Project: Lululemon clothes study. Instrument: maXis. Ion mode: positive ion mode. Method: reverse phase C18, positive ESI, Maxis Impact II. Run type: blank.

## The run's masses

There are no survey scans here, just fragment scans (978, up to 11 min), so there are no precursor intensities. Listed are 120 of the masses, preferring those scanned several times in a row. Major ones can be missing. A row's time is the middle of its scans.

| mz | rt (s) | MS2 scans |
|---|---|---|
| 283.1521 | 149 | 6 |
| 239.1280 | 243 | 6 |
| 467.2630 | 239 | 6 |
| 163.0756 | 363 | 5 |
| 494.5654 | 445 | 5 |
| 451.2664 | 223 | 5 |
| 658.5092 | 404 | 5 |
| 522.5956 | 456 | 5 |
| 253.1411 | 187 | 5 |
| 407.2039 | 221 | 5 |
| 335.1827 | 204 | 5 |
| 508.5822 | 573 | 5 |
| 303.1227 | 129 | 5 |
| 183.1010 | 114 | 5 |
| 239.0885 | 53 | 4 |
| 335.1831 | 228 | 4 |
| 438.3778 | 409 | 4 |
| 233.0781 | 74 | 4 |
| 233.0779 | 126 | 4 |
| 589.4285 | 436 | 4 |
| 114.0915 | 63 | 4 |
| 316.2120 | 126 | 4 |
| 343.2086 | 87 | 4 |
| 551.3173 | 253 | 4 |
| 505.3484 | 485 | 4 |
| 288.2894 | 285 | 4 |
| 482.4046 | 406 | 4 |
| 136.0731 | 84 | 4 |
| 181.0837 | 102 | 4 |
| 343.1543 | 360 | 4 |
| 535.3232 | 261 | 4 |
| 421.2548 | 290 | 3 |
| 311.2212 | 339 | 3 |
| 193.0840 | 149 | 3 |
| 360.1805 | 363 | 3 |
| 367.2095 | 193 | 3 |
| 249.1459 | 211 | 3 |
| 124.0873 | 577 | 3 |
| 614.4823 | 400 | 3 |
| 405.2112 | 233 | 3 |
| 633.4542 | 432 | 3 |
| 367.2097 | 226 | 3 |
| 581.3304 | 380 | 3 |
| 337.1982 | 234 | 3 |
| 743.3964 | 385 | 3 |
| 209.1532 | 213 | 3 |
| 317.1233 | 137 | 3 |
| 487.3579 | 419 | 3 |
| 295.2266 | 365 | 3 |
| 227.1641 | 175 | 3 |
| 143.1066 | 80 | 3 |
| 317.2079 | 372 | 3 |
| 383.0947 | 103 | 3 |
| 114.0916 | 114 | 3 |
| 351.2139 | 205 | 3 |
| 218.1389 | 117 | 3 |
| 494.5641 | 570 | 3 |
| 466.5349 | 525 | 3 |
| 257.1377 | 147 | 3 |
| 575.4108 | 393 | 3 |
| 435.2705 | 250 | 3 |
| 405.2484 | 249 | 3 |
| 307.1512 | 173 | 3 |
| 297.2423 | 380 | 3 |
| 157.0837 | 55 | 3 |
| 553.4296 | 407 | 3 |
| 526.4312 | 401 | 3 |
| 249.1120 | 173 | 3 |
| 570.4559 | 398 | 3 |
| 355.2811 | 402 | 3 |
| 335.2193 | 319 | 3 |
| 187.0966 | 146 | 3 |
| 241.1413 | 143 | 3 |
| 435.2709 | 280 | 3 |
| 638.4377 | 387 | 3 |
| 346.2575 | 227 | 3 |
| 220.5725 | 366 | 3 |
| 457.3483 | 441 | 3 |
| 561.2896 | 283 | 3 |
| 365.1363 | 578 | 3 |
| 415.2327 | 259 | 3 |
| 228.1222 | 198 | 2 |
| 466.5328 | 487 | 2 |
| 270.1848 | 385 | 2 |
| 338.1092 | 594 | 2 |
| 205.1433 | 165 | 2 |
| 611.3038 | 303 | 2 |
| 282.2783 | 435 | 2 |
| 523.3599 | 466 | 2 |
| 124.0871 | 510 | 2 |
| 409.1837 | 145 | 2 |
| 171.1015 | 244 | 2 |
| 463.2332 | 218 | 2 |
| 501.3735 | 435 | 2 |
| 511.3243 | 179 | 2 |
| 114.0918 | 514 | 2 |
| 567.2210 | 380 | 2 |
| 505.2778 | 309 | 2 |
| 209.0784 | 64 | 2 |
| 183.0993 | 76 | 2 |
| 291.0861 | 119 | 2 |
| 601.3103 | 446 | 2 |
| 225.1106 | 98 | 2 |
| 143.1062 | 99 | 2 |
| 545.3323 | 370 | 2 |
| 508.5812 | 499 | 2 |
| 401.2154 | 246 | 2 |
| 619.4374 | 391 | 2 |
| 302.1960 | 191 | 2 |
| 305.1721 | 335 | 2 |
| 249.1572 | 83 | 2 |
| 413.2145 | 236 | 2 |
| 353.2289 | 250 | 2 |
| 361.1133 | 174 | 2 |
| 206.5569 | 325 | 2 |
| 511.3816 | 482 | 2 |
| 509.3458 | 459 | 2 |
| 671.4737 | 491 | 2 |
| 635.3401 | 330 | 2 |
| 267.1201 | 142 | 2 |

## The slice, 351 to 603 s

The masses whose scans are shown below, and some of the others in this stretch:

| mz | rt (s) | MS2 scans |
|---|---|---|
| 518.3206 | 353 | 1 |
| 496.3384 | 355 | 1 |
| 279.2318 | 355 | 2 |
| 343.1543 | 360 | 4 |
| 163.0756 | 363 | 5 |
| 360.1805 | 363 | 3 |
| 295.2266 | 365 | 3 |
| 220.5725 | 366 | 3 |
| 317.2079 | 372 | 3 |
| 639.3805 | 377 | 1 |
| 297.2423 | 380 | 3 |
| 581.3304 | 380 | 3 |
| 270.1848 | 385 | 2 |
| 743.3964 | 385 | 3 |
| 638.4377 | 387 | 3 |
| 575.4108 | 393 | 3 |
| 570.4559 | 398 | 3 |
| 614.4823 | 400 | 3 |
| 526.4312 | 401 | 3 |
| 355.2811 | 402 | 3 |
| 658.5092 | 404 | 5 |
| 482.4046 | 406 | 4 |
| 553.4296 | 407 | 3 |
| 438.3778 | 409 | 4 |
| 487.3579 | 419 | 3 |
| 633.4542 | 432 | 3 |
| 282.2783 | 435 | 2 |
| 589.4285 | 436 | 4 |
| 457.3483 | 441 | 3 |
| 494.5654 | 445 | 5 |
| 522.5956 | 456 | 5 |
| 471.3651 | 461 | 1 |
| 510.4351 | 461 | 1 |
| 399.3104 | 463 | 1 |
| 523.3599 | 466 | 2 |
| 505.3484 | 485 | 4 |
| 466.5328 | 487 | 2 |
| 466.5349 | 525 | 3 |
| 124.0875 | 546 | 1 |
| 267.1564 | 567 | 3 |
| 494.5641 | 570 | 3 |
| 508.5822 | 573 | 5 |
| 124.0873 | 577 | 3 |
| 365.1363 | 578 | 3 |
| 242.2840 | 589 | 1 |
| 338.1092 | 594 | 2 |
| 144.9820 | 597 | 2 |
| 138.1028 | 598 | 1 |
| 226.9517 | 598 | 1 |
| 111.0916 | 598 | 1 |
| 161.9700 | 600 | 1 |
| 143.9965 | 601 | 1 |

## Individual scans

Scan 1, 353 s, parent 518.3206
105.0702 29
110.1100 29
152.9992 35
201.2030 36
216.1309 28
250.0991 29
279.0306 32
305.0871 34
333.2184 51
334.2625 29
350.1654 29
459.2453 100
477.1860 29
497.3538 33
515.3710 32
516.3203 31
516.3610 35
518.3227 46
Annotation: Tentative composition C24H50NNaO7P+. Another ion of the same compound would help confirm this.

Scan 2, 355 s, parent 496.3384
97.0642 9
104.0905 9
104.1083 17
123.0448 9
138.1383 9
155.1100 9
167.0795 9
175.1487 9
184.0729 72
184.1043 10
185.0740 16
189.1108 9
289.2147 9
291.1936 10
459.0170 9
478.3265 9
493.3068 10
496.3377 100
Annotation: lysophosphatidylcholine; LPC 16:0; C24H50NO7P; [M+H]+.
Fragment ions:
496.3377 = precursor
478.3265 = C24H49NO6P+ (loss of H2O)
189.1108 = C9H17O4+
184.0729 = C5H15NO4P+
175.1487 = C13H19+
123.0448 = C7H7O2+
104.1083 = C5H14NO+
97.0642 = C6H9O+

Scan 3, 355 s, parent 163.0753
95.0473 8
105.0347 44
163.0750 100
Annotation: Composition C10H11O2+; not identified further. This scan alone may not settle the call.
Ranked candidates:
Allyl benzoate, C=CCOC(=O)c1ccccc1 as [M+H]+: 0.34
Benzoylacetone, CC(=O)CC(=O)c1ccccc1 as [M+H]+: 0.10
3-hydroxypropyl benzoate, O=C(OCCCO)c1ccccc1 as [M+H-H2O]+: 0.05
something else: 0.51
Fragment ions:
163.0750 = precursor
105.0347 = C7H5O+ (loss of C3H6O)
95.0473 = C6H7O+ (loss of C4H4O)

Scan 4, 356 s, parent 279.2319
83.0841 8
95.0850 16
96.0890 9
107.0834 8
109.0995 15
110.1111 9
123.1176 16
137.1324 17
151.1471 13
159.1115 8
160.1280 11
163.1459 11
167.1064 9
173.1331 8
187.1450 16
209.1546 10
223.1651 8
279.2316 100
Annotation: Composition C18H31O2+; not identified further.

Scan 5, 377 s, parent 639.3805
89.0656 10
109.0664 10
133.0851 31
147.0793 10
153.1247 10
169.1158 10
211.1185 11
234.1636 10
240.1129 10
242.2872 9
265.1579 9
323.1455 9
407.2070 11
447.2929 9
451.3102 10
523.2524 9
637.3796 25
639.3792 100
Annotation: Small ions: 109.0664 C7H9O+.

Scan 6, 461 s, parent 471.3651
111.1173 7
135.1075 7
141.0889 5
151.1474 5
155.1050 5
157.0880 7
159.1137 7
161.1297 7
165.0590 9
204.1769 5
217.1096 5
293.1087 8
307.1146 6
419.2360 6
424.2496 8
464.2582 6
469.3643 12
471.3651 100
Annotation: Tentative composition C25H52NaO6+. Another ion of the same compound would help confirm this.

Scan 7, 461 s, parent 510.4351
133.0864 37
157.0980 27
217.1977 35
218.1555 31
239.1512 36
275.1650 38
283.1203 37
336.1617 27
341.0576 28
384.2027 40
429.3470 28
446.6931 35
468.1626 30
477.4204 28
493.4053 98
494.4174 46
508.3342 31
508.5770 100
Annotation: Composition C27H60NO7+; not identified further. This scan alone may not settle the call.

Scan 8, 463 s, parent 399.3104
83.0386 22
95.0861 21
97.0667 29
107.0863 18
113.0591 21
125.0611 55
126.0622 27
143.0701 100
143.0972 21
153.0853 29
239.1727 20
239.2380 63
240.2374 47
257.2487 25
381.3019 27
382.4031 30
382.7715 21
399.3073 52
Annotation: Tentative composition C23H43O5+.

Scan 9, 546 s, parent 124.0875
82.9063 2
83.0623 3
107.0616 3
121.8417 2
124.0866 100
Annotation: Composition C6H10N3+; not identified further. This scan alone may not settle the call.
Fragment ions:
124.0866 = precursor
107.0616 = C6H7N2+ (loss of NH3)
83.0623 = C4H7N2+ (loss of C2H3N)

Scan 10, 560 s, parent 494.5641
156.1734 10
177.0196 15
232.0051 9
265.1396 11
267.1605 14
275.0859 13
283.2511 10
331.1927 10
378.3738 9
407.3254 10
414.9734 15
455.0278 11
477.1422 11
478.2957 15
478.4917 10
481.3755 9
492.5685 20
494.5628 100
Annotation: Tentative composition C34H72N+. This scan alone may not settle the call. Much of the strong signal is not assigned to this ion.

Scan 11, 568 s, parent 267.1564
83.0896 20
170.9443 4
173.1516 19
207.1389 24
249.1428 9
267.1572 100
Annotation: Tentative composition C15H23O4+. This scan alone may not settle the call.

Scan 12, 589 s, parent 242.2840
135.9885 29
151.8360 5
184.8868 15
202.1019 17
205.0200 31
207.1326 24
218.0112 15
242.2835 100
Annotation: Tentative composition C16H36N+.

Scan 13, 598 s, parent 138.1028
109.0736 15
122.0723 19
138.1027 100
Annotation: Likely formula C7H11N3 ([M+H]+, ion C7H12N3+). This scan alone may not settle the call.
Ranked candidates for C7H11N3 [M+H]+:
2,4,6-triaminotoluene, Cc1c(N)cc(N)cc1N: 0.25
2-methyl-5,6,7,7a-tetrahydro-3H-imidazo[4,5-b]pyridine, CC1=NC2CCCN=C2N1: 0.11
4,5-dimethyl-6-methylidene-1H-pyrimidin-2-amine, C=C1NC(N)=NC(C)=C1C: 0.04
something else: 0.60
Fragment ions:
138.1027 = precursor
122.0723 = C6H8N3+ (loss of CH4)

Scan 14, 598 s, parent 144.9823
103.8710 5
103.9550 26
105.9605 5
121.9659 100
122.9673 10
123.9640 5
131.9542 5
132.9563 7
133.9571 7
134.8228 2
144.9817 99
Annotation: Likely inorganic or metal-containing ion.

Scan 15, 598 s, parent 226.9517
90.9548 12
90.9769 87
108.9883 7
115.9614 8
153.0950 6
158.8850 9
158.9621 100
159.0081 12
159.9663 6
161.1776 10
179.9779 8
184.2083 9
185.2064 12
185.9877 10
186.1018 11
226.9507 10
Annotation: Likely salt cluster ion.

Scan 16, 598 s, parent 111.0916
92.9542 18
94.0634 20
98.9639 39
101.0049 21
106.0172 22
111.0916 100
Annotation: Tentative composition C6H11N2+.

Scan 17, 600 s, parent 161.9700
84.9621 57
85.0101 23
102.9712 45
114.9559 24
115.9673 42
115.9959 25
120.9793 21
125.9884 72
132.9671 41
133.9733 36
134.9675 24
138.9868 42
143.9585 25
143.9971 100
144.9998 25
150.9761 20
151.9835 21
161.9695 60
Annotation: Likely inorganic or metal-containing ion.

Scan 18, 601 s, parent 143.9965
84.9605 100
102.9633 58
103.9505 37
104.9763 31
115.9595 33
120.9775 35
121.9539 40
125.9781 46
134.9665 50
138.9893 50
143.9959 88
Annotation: Likely inorganic or metal-containing ion. This scan alone may not settle the call.

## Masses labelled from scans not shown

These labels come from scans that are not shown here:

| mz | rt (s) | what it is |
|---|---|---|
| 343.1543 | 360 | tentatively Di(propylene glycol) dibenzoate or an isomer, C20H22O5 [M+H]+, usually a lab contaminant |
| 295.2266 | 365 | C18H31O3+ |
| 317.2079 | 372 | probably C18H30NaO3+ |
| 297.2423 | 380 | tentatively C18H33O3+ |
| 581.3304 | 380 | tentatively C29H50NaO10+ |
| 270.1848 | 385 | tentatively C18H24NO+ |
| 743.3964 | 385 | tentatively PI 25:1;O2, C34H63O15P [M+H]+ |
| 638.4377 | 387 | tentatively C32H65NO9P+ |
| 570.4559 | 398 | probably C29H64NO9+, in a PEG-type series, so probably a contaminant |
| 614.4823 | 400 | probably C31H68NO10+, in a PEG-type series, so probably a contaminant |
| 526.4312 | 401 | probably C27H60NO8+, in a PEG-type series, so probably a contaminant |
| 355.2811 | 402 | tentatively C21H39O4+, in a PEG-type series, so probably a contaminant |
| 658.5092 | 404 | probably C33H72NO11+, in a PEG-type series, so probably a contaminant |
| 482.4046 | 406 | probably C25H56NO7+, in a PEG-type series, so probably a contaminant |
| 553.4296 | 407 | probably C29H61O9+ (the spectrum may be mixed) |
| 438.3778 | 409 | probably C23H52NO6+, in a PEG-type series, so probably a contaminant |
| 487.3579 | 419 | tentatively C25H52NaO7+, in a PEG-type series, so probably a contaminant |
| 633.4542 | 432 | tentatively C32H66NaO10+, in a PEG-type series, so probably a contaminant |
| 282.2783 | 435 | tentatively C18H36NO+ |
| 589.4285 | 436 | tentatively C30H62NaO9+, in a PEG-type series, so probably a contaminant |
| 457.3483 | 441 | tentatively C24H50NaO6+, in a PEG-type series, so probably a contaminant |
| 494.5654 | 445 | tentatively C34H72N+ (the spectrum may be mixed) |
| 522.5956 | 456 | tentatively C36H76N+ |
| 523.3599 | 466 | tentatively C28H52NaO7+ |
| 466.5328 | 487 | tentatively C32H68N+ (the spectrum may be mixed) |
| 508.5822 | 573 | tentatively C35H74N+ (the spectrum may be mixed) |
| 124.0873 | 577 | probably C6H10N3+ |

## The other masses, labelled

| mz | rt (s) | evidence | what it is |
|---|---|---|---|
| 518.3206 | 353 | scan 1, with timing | probably [M+Na]+ of the molecule that gives 496.3384 (LPC 16:0) |
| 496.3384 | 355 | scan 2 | LPC 16:0, C24H50NO7P [M+H]+ |
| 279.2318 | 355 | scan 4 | probably C18H31O2+ |
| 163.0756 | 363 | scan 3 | probably C10H11O2+ |
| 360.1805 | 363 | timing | probably [M+NH4]+ of the molecule that gives 343.1543 (tentatively Di(propylene glycol) dibenzoate or an isomer), usually a lab contaminant |
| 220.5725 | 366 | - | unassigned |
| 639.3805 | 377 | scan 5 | unassigned |
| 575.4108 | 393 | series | probably an ethoxylated polymer, one of a series 44.026 Da apart in neutral mass |
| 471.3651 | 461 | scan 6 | tentatively C25H52NaO6+ |
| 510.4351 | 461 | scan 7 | probably C27H60NO7+ |
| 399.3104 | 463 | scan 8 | tentatively C23H43O5+ |
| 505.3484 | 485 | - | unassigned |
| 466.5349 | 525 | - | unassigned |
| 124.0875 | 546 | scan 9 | probably C6H10N3+ |
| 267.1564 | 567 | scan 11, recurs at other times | tentatively C15H23O4+ (perhaps background, or a peak's tail) |
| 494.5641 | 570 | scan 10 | tentatively C34H72N+ (the spectrum may be mixed) |
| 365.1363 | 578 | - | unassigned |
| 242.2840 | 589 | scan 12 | tentatively C16H36N+ |
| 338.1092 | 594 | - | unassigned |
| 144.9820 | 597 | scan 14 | probably an inorganic or metal-containing ion |
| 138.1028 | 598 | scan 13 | probably C7H11N3 [M+H]+ |
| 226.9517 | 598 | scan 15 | probably a salt cluster ion |
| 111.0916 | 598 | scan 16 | tentatively C6H11N2+ |
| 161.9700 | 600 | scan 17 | probably an inorganic or metal-containing ion |
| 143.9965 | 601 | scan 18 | probably an inorganic or metal-containing ion |

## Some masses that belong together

- At 355 s, 2 masses probably come from one molecule, LPC 16:0 (C24H50NO7P): 496.3384 [M+H]+ and 518.3206 [M+Na]+.
- At 360 s, 2 masses probably come from one molecule, tentatively Di(propylene glycol) dibenzoate or an isomer (C20H22O5), usually a lab contaminant: 343.1543 [M+H]+ and 360.1805 [M+NH4]+.